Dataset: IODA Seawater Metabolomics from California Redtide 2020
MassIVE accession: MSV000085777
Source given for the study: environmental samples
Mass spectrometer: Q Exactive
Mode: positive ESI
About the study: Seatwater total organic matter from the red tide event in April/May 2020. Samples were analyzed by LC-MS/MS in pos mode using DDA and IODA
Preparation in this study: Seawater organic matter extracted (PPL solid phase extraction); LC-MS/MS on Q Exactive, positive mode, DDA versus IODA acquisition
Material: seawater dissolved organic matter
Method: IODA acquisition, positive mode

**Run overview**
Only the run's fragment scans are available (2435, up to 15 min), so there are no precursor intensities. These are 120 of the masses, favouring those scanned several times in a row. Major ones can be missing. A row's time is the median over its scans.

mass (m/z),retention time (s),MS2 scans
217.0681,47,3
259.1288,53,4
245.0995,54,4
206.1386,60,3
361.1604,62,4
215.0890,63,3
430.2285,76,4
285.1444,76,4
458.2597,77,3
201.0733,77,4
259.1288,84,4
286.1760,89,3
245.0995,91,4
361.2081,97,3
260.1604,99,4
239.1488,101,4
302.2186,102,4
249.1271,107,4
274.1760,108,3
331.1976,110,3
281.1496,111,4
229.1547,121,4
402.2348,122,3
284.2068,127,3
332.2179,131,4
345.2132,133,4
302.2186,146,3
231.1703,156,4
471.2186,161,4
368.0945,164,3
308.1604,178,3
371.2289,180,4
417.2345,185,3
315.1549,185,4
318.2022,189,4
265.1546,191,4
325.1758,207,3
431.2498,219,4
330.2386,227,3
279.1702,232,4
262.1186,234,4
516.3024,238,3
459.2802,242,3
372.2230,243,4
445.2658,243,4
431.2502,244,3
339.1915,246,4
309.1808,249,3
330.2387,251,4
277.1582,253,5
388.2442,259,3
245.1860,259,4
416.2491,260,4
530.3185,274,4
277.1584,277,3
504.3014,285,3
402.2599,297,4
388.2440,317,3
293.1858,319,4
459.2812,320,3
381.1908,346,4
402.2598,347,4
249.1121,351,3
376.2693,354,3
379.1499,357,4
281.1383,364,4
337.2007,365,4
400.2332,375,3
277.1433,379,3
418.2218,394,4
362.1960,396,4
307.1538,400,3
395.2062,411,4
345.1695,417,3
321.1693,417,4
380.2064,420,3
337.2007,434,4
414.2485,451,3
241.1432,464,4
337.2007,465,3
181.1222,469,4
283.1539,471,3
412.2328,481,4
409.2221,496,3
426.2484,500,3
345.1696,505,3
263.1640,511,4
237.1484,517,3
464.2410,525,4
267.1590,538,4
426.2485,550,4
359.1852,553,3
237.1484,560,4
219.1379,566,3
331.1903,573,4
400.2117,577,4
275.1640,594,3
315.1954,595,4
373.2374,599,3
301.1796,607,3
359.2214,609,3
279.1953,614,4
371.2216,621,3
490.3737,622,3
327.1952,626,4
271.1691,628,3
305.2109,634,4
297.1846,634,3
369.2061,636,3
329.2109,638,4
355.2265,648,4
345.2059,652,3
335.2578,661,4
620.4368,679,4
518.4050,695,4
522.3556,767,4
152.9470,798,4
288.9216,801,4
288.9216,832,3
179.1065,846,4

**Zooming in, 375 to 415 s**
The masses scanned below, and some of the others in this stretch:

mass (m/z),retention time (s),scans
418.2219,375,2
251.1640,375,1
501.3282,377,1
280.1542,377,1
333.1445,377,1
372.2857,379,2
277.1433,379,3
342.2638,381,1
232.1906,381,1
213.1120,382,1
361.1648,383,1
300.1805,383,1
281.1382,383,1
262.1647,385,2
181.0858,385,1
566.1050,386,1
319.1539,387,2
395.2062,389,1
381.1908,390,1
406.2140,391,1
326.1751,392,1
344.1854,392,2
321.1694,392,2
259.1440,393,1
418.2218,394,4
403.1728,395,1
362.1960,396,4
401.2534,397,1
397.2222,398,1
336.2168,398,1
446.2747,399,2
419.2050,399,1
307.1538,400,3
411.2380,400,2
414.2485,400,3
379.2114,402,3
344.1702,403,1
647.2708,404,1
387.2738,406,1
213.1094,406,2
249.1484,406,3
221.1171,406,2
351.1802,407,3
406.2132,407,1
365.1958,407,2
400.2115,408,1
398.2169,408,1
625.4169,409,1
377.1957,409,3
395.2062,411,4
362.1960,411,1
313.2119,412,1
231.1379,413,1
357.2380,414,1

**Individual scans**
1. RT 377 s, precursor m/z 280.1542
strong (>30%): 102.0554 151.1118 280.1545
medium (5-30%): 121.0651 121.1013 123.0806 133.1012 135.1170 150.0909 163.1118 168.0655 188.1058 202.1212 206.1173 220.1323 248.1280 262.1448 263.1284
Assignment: The ion is C15H22NO4+.
Peak formulas, by exact mass:
280.1545 C15H22NO4+ (precursor)
263.1284 C15H19O4+ (NH3 lost)
262.1448 C15H20NO3+ (H2O lost)
248.1280 C14H18NO3+ (CH4O lost)
206.1173 C12H16NO2+ (C3H6O2 lost)
168.0655 C8H10NO3+
163.1118 C11H15O+
151.1118 C10H15O+
150.0909 C9H12NO+
135.1170 C10H15+
123.0806 C8H11O+
121.0651 C8H9O+
102.0554 C4H8NO2+

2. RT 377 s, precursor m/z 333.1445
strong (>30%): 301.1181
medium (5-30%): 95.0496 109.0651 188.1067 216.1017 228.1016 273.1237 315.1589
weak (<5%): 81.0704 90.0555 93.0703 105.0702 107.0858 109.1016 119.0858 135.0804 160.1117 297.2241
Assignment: Ion C17H21N2O5+, likely [M+H]+ of C17H20N2O5; structure open.
Peak formulas, by exact mass:
301.1181 C16H17N2O4+ (CH4O lost)
273.1237 C15H17N2O3+ (C2H4O2 lost)
228.1016 C14H14NO2+
216.1017 C13H14NO2+
188.1067 C12H14NO+
119.0858 C9H11+
109.1016 C8H13+
109.0651 C7H9O+
107.0858 C8H11+
105.0702 C8H9+
95.0496 C6H7O+
93.0703 C7H9+
90.0555 C3H8NO2+
81.0704 C6H9+

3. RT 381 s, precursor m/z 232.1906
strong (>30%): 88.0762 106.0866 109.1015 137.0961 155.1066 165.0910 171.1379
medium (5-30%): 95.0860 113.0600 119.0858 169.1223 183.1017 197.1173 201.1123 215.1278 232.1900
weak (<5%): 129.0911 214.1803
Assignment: [M+H]+ of C12H25NO3; best candidate, uncertain: N,N-bis(2-hydroxyethyl)octanamide, CCCCCCCC(=O)N(CCO)CCO.
Possible structures for C12H25NO3 [M+H]+ (probability):
N,N-bis(2-hydroxyethyl)octanamide, CCCCCCCC(=O)N(CCO)CCO 58%
none of these 42%
Peak formulas, by exact mass:
232.1900 C12H26NO3+ (precursor)
214.1803 C12H24NO2+ (H2O lost)
171.1379 C10H19O2+ (C2H7NO lost)
169.1223 C10H17O2+
155.1066 C9H15O2+
137.0961 C9H13O+
129.0911 C7H13O2+
119.0858 C9H11+
113.0600 C6H9O2+
109.1015 C8H13+
106.0866 C4H12NO2+
95.0860 C7H11+
88.0762 C4H10NO+

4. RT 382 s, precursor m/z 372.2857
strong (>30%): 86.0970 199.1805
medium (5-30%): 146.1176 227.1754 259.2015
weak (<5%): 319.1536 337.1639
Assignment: Ion C19H38N3O4+, likely [M+H]+ of C19H37N3O4; structure open.
Peak formulas, by exact mass:
259.2015 C13H27N2O3+
227.1754 C12H23N2O2+
199.1805 C11H23N2O+
146.1176 C7H16NO2+
86.0970 C5H12N+

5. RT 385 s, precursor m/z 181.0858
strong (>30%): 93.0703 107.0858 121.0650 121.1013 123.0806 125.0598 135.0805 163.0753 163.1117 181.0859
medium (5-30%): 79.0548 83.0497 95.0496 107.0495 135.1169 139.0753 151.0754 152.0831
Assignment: The ion is C10H13O3+. A better scan would help confirm this.
Peak formulas, by exact mass:
181.0859 C10H13O3+ (precursor)
163.0753 C10H11O2+ (H2O lost)
152.0831 C9H12O2+•
151.0754 C9H11O2+ (CH2O lost)
139.0753 C8H11O2+ (C2H2O lost)
125.0598 C7H9O2+ (C3H4O lost)
123.0806 C8H11O+ (C2H2O2 lost)
121.0650 C8H9O+ (C2H4O2 lost)
107.0858 C8H11+ (C2H2O3 lost)
107.0495 C7H7O+ (C3H6O2 lost)
95.0496 C6H7O+ (C4H6O2 lost)
93.0703 C7H9+ (C3H4O3 lost)
83.0497 C5H7O+ (C5H6O2 lost)
79.0548 C6H7+

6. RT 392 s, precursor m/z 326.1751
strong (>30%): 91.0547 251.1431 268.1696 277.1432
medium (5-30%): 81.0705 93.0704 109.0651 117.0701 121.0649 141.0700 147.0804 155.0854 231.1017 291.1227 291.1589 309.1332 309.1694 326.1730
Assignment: The ion is C20H24NO3+.
Peak formulas, by exact mass:
326.1730 C20H24NO3+ (precursor)
268.1696 C18H22NO+ (C2H2O2 lost)
251.1431 C18H19O+ (C2H5NO2 lost)
231.1017 C14H15O3+ (C6H9N lost)
155.0854 C12H11+
147.0804 C10H11O+
141.0700 C11H9+
121.0649 C8H9O+
117.0701 C9H9+
109.0651 C7H9O+
93.0704 C7H9+
91.0547 C7H7+
81.0705 C6H9+

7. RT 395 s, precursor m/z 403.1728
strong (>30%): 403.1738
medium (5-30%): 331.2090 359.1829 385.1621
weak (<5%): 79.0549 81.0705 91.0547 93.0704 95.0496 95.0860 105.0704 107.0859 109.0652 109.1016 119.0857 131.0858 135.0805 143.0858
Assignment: Mass differences fit H2O to 385.1621, CO2 to 359.1829. Small ions: 143.0858 C11H11+, 119.0857 C9H11+, 109.1016 C8H13+, 109.0652 C7H9O+, 107.0859 C8H11+, 105.0704 C8H9+, 95.0860 C7H11+, 95.0496 C6H7O+, 93.0704 C7H9+, 91.0547 C7H7+. Commonly read as 91.0547 (benzyl or tropylium), though other structures fit. No formula scored well. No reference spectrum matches.

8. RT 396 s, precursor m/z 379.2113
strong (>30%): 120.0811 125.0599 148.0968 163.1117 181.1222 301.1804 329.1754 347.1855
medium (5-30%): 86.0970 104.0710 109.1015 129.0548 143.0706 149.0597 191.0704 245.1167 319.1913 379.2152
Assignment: Mass differences fit CH4O to 347.1855, C2H4O2 to 319.1913. Small ions: 163.1117 C11H15O+, 148.0968 C6H14NO3+, 143.0706 C7H11O3+, 129.0548 C6H9O3+, 125.0599 C7H9O2+, 120.0811 C8H10N+, 109.1015 C8H13+, 104.0710 C4H10NO2+. Commonly read as 120.0811 (phenylalanine immonium), though other structures fit. No formula scored well. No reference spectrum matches.

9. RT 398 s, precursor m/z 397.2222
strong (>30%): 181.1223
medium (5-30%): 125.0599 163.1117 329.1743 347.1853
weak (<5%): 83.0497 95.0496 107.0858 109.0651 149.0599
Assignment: Tentative composition C21H33O7+.
Peak formulas, by exact mass:
347.1853 C20H27O5+
329.1743 C20H25O4+
181.1223 C11H17O2+
163.1117 C11H15O+
125.0599 C7H9O2+
83.0497 C5H7O+

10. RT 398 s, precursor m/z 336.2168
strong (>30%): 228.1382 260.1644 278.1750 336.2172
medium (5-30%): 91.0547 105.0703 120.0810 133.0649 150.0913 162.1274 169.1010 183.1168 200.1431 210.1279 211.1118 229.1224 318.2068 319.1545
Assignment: Ion C19H30NO4+, likely [M+H]+ of C19H29NO4; structure open.
Peak formulas, by exact mass:
336.2172 C19H30NO4+ (precursor)
318.2068 C19H28NO3+ (H2O lost)
278.1750 C16H24NO3+ (C3H6O lost)
260.1644 C16H22NO2+ (C3H8O2 lost)
200.1431 C14H18N+
183.1168 C14H15+
169.1010 C13H13+
162.1274 C11H16N+
150.0913 C9H12NO+
133.0649 C9H9O+
120.0810 C8H10N+
105.0703 C8H9+
91.0547 C7H7+

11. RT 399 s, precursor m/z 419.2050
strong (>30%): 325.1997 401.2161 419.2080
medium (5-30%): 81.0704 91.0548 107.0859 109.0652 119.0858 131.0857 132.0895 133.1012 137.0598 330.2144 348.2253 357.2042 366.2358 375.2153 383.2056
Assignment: Mass differences fit CO2 to 375.2153. Small ions: 137.0598 C8H9O2+, 119.0858 C9H11+, 109.0652 C7H9O+, 107.0859 C8H11+, 81.0704 C6H9+. No formula scored well. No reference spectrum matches.

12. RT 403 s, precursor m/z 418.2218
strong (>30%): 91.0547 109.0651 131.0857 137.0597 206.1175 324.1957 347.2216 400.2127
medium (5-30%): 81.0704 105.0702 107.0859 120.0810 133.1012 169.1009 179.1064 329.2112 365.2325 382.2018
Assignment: The ion is C23H32NO6+.
Peak formulas, by exact mass:
400.2127 C23H30NO5+ (H2O lost)
382.2018 C23H28NO4+ (2 H2O lost)
347.2216 C21H31O4+ (C2HNO2 lost)
329.2112 C21H29O3+ (C2H3NO3 lost)
324.1957 C21H26NO2+ (C2H6O4 lost)
206.1175 C12H16NO2+
179.1064 C11H15O2+
169.1009 C13H13+
137.0597 C8H9O2+
120.0810 C8H10N+
109.0651 C7H9O+
107.0859 C8H11+
105.0702 C8H9+
91.0547 C7H7+
81.0704 C6H9+

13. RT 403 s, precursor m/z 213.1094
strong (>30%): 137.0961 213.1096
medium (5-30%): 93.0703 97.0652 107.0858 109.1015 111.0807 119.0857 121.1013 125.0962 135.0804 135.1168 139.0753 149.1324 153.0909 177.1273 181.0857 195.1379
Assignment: Tentative composition C9H18NaO4+.
Peak formulas, by exact mass:
213.1096 C9H18NaO4+ (precursor)
153.0909 C9H13O2+
139.0753 C8H11O2+
137.0961 C9H13O+
125.0962 C8H13O+
119.0857 C9H11+
111.0807 C7H11O+
109.1015 C8H13+
107.0858 C8H11+
97.0652 C6H9O+
93.0703 C7H9+

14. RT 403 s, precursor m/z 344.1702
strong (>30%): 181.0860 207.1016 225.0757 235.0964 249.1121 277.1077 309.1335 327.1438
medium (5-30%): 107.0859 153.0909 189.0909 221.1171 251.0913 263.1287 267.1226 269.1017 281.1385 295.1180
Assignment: Ion C16H26NO7+, likely [M+NH4]+ of C16H22O7; structure open.
Peak formulas, by exact mass:
327.1438 C16H23O7+ (NH3 lost)
309.1335 C16H21O6+ (H2O + NH3 lost)
295.1180 C15H19O6+
281.1385 C15H21O5+ (CH5NO2 lost)
277.1077 C15H17O5+
269.1017 C13H17O6+ (C3H9NO lost)
267.1226 C14H19O5+ (C2H7NO2 lost)
263.1287 C15H19O4+
251.0913 C13H15O5+
249.1121 C14H17O4+
235.0964 C13H15O4+
225.0757 C11H13O5+
221.1171 C13H17O3+
207.1016 C12H15O3+
189.0909 C12H13O2+
181.0860 C10H13O3+
153.0909 C9H13O2+
107.0859 C8H11+

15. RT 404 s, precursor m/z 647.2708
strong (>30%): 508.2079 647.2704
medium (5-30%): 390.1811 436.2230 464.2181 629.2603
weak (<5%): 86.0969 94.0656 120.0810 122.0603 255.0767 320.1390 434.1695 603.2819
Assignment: Ion C34H39N4O9+, likely [M+H]+ of C34H38N4O9; structure open.
Peak formulas, by exact mass:
647.2704 C34H39N4O9+ (precursor)
629.2603 C34H37N4O8+ (H2O lost)
508.2079 C27H30N3O7+
464.2181 C26H30N3O5+
436.2230 C25H30N3O4+
390.1811 C23H24N3O3+
122.0603 C7H8NO+
86.0969 C5H12N+

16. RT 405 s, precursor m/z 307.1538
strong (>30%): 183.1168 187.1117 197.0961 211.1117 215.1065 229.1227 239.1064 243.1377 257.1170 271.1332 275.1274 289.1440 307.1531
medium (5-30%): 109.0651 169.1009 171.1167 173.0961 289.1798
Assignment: The ion is C17H23O5+.
Peak formulas, by exact mass:
307.1531 C17H23O5+ (precursor)
289.1440 C17H21O4+ (H2O lost)
275.1274 C16H19O4+ (CH4O lost)
271.1332 C17H19O3+ (2 H2O lost)
257.1170 C16H17O3+
243.1377 C16H19O2+ (CH2O2 + H2O lost)
239.1064 C16H15O2+
229.1227 C15H17O2+ (C2H6O3 lost)
215.1065 C14H15O2+ (C3H8O3 lost)
211.1117 C15H15O+
197.0961 C14H13O+
187.1117 C13H15O+
183.1168 C14H15+
173.0961 C12H13O+
171.1167 C13H15+
169.1009 C13H13+
109.0651 C7H9O+

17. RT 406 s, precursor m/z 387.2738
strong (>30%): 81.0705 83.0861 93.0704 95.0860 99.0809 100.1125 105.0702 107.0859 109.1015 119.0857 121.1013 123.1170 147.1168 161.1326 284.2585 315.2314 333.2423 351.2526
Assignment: Mass differences fit 2 H2O to 351.2526, 3 H2O to 333.2423. Small ions: 161.1326 C12H17+, 147.1168 C11H15+, 123.1170 C9H15+, 119.0857 C9H11+, 109.1015 C8H13+, 107.0859 C8H11+, 105.0702 C8H9+, 100.1125 C6H14N+, 99.0809 C6H11O+, 95.0860 C7H11+, 93.0704 C7H9+. No formula scored well. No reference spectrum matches.

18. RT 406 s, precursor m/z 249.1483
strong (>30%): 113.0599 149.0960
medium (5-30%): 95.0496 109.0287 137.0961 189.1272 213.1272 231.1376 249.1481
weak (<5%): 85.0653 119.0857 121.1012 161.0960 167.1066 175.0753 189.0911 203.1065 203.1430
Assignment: The ion is C15H21O3+.
Peak formulas, by exact mass:
249.1481 C15H21O3+ (precursor)
231.1376 C15H19O2+ (H2O lost)
213.1272 C15H17O+ (2 H2O lost)
189.1272 C13H17O+ (C2H4O2 lost)
167.1066 C10H15O2+ (C5H6O lost)
137.0961 C9H13O+
113.0599 C6H9O2+
109.0287 C6H5O2+
95.0496 C6H7O+

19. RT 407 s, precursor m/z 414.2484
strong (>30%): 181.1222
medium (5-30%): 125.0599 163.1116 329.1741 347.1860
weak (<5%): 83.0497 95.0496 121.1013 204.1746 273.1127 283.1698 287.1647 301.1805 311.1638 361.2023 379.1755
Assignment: Ion C21H36NO7+, likely [M+NH4]+ of C21H32O7; structure open.
Peak formulas, by exact mass:
347.1860 C20H27O5+
329.1741 C20H25O4+
311.1638 C20H23O3+
301.1805 C19H25O3+
204.1746 C14H22N+
181.1222 C11H17O2+
163.1116 C11H15O+
125.0599 C7H9O2+

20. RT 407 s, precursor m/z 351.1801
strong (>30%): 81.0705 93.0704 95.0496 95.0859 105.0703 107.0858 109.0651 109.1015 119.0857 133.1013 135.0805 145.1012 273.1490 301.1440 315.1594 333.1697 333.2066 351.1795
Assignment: Ion C19H27O6+, likely [M+H]+ of C19H26O6; structure open.
Peak formulas, by exact mass:
351.1795 C19H27O6+ (precursor)
333.1697 C19H25O5+ (H2O lost)
315.1594 C19H23O4+ (2 H2O lost)
301.1440 C18H21O4+
273.1490 C17H21O3+ (C2H6O3 lost)
119.0857 C9H11+
109.1015 C8H13+
109.0651 C7H9O+
107.0858 C8H11+
105.0703 C8H9+
95.0859 C7H11+
95.0496 C6H7O+
93.0704 C7H9+
81.0705 C6H9+

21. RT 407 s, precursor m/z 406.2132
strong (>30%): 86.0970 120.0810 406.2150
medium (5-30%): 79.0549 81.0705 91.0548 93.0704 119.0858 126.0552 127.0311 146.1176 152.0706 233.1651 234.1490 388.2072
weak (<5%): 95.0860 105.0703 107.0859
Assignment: Small ions: 152.0706 C8H10NO2+, 146.1176 C7H16NO2+, 126.0552 C6H8NO2+, 120.0810 C8H10N+, 119.0858 C9H11+, 107.0859 C8H11+, 105.0703 C8H9+, 95.0860 C7H11+, 93.0704 C7H9+. Commonly read as 120.0810 (phenylalanine immonium), though other structures fit. No formula scored well. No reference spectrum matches.

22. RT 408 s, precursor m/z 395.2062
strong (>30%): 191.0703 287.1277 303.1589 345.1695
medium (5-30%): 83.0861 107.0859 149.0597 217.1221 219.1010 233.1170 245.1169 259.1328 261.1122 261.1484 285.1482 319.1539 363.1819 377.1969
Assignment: Ion C21H31O7+, likely [M+H]+ of C21H30O7; structure open.
Peak formulas, by exact mass:
377.1969 C21H29O6+ (H2O lost)
345.1695 C20H25O5+
319.1539 C18H23O5+ (C3H8O2 lost)
303.1589 C18H23O4+ (C3H8O3 lost)
285.1482 C18H21O3+
261.1484 C16H21O3+
261.1122 C15H17O4+
259.1328 C16H19O3+
245.1169 C15H17O3+
233.1170 C14H17O3+
219.1010 C13H15O3+
217.1221 C14H17O2+
191.0703 C11H11O3+
149.0597 C9H9O2+
107.0859 C8H11+
83.0861 C6H11+

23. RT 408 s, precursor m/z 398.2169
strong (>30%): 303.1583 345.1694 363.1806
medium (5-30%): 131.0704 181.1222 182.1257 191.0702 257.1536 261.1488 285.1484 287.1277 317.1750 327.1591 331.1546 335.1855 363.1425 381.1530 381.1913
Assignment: Ion C20H32NO7+, likely [M+NH4]+ of C20H28O7; structure open.
Peak formulas, by exact mass:
381.1913 C20H29O7+ (NH3 lost)
363.1806 C20H27O6+ (H2O + NH3 lost)
345.1694 C20H25O5+ (2 H2O + NH3 lost)
335.1855 C19H27O5+ (CH5NO2 lost)
331.1546 C19H23O5+
327.1591 C20H23O4+
317.1750 C19H25O4+
303.1583 C18H23O4+
287.1277 C17H19O4+
285.1484 C18H21O3+
261.1488 C16H21O3+
257.1536 C17H21O2+
191.0702 C11H11O3+
181.1222 C11H17O2+
131.0704 C6H11O3+

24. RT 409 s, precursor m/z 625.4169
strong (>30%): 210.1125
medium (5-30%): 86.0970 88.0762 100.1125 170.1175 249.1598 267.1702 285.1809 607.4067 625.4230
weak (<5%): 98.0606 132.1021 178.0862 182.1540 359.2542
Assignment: Ion C32H57N4O8+, likely [M+H]+ of C32H56N4O8; structure open.
Peak formulas, by exact mass:
625.4230 C32H57N4O8+ (precursor)
607.4067 C32H55N4O7+ (H2O lost)
359.2542 C18H35N2O5+
285.1809 C14H25N2O4+
267.1702 C14H23N2O3+
249.1598 C14H21N2O2+
210.1125 C11H16NO3+
182.1540 C11H20NO+
170.1175 C9H16NO2+
100.1125 C6H14N+
88.0762 C4H10NO+
86.0970 C5H12N+

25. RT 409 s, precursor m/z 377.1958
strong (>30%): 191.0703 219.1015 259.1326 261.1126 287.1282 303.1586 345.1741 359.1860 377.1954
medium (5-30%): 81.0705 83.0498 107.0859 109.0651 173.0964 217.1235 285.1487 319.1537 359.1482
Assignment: The ion is C21H29O6+.
Peak formulas, by exact mass:
377.1954 C21H29O6+ (precursor)
359.1860 C21H27O5+ (H2O lost)
319.1537 C18H23O5+ (C3H6O lost)
303.1586 C18H23O4+ (C3H6O2 lost)
287.1282 C17H19O4+ (C4H10O2 lost)
285.1487 C18H21O3+ (C3H8O3 lost)
261.1126 C15H17O4+
259.1326 C16H19O3+
219.1015 C13H15O3+
191.0703 C11H11O3+
173.0964 C12H13O+
109.0651 C7H9O+
107.0859 C8H11+
83.0498 C5H7O+
81.0705 C6H9+

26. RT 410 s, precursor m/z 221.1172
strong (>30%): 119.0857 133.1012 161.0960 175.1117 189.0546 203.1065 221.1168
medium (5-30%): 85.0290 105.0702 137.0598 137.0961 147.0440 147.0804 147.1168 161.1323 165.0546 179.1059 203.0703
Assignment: The ion is C13H17O3+.
Peak formulas, by exact mass:
221.1168 C13H17O3+ (precursor)
203.1065 C13H15O2+ (H2O lost)
179.1059 C11H15O2+ (C2H2O lost)
175.1117 C12H15O+ (CH2O2 lost)
165.0546 C9H9O3+ (C4H8 lost)
161.0960 C11H13O+ (C2H4O2 lost)
147.1168 C11H15+ (C2H2O3 lost)
147.0804 C10H11O+ (C3H6O2 lost)
147.0440 C9H7O2+ (C4H10O lost)
137.0961 C9H13O+ (C4H4O2 lost)
137.0598 C8H9O2+ (C5H8O lost)
119.0857 C9H11+
105.0702 C8H9+
85.0290 C4H5O2+

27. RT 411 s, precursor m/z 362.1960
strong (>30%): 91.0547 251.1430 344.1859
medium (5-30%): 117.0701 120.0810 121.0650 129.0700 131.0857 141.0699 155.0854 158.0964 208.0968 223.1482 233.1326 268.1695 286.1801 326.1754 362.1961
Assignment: The ion is C20H28NO5+.
Peak formulas, by exact mass:
362.1961 C20H28NO5+ (precursor)
344.1859 C20H26NO4+ (H2O lost)
326.1754 C20H24NO3+ (2 H2O lost)
286.1801 C18H24NO2+ (C2H4O3 lost)
268.1695 C18H22NO+ (C2H6O4 lost)
251.1430 C18H19O+
233.1326 C18H17+
223.1482 C17H19+
208.0968 C11H14NO3+
158.0964 C11H12N+
155.0854 C12H11+
141.0699 C11H9+
129.0700 C10H9+
121.0650 C8H9O+
120.0810 C8H10N+
117.0701 C9H9+
91.0547 C7H7+

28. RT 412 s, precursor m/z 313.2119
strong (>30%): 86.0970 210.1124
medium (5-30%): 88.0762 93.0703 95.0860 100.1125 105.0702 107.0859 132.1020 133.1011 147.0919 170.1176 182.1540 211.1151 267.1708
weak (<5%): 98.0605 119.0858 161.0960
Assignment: Tentative composition C16H29N2O4+.
Peak formulas, by exact mass:
267.1708 C14H23N2O3+ (C2H6O lost)
210.1124 C11H16NO3+
182.1540 C11H20NO+
170.1176 C9H16NO2+
161.0960 C11H13O+
147.0919 C9H11N2+
132.1020 C6H14NO2+
119.0858 C9H11+
107.0859 C8H11+
105.0702 C8H9+
100.1125 C6H14N+
98.0605 C5H8NO+
95.0860 C7H11+
93.0703 C7H9+
88.0762 C4H10NO+
86.0970 C5H12N+

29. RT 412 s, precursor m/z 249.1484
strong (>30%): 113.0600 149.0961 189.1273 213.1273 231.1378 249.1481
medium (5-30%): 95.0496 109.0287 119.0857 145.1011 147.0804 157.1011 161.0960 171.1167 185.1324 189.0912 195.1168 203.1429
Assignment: The ion is C15H21O3+.
Peak formulas, by exact mass:
249.1481 C15H21O3+ (precursor)
231.1378 C15H19O2+ (H2O lost)
213.1273 C15H17O+ (2 H2O lost)
203.1429 C14H19O+ (CH2O2 lost)
195.1168 C15H15+ (3 H2O lost)
189.1273 C13H17O+ (C2H4O2 lost)
189.0912 C12H13O2+ (C3H8O lost)
185.1324 C14H17+ (CH2O2 + H2O lost)
171.1167 C13H15+ (C2H6O3 lost)
161.0960 C11H13O+ (C4H8O2 lost)
157.1011 C12H13+ (C3H8O3 lost)
147.0804 C10H11O+
119.0857 C9H11+
113.0600 C6H9O2+
109.0287 C6H5O2+
95.0496 C6H7O+

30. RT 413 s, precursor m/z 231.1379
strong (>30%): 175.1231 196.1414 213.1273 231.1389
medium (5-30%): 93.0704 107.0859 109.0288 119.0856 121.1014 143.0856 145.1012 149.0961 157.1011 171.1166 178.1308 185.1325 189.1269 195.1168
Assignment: The ion is C15H19O2+.
Peak formulas, by exact mass:
231.1389 C15H19O2+ (precursor)
213.1273 C15H17O+ (H2O lost)
195.1168 C15H15+ (2 H2O lost)
189.1269 C13H17O+ (C2H2O lost)
185.1325 C14H17+ (CH2O2 lost)
171.1166 C13H15+ (C2H4O2 lost)
157.1011 C12H13+ (C3H6O2 lost)
143.0856 C11H11+ (C4H8O2 lost)
119.0856 C9H11+
109.0288 C6H5O2+
107.0859 C8H11+
93.0704 C7H9+

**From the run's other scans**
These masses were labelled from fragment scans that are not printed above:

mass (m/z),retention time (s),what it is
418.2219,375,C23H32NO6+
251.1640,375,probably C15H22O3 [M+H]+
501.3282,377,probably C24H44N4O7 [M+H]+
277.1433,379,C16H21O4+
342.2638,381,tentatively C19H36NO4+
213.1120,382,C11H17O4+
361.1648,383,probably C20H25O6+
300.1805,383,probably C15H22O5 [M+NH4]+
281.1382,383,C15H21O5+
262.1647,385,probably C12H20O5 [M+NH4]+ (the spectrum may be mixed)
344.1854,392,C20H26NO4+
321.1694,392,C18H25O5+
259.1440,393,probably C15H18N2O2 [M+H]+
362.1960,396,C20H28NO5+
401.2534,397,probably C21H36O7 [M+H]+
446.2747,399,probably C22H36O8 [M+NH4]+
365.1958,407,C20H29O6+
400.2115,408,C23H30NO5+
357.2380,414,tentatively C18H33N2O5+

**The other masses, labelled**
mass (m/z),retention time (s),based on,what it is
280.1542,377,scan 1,C15H22NO4+
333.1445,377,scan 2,probably C17H20N2O5 [M+H]+
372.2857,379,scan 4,probably C19H37N3O4 [M+H]+
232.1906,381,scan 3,"tentatively N,N-bis(2-hydroxyethyl)octanamide, C12H25NO3 [M+H]+, usually a lab contaminant"
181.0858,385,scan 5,probably C10H13O3+
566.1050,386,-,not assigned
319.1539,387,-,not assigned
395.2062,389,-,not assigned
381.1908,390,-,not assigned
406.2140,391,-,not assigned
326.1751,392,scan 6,C20H24NO3+
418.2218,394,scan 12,C23H32NO6+
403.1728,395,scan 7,not assigned
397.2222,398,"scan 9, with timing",probably [M+H]+ of the molecule that gives 414.2485 (C21H32O7)
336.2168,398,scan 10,probably C19H29NO4 [M+H]+
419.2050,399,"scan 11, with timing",probably [M+Na]+ of the molecule that gives 414.2485 (C21H32O7)
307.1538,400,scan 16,C17H23O5+
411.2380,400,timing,probably [M+H-H2O]+ of the molecule that gives 446.2747 (C22H36O8)
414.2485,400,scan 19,probably C21H32O7 [M+NH4]+
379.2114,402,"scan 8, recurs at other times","not assigned (perhaps background, or a peak's tail)"
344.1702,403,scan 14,probably C16H22O7 [M+NH4]+
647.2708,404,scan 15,probably C34H38N4O9 [M+H]+
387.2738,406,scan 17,not assigned
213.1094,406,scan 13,tentatively C9H18NaO4+
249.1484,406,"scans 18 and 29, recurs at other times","C15H21O3+ (perhaps background, or a peak's tail)"
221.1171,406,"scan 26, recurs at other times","C13H17O3+ (perhaps background, or a peak's tail)"
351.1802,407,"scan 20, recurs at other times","probably C19H26O6 [M+H]+ (perhaps background, or a peak's tail)"
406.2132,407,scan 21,not assigned
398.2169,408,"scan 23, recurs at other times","probably C20H28O7 [M+NH4]+ (perhaps background, or a peak's tail)"
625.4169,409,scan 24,probably C32H56N4O8 [M+H]+
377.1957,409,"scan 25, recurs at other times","C21H29O6+ (perhaps background, or a peak's tail)"
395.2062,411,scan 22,probably C21H30O7 [M+H]+
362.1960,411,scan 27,C20H28NO5+
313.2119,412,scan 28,tentatively C16H29N2O4+
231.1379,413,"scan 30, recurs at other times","C15H19O2+ (perhaps background, or a peak's tail)"

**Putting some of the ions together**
- At 399 s, 2 masses probably come from one molecule, C22H36O8: 446.2747 [M+NH4]+ and 411.2380 [M+H-H2O]+.
- At 400 s, 3 masses probably come from one molecule, C21H32O7: 414.2485 [M+NH4]+, 397.2222 [M+H]+ and 419.2050 [M+Na]+.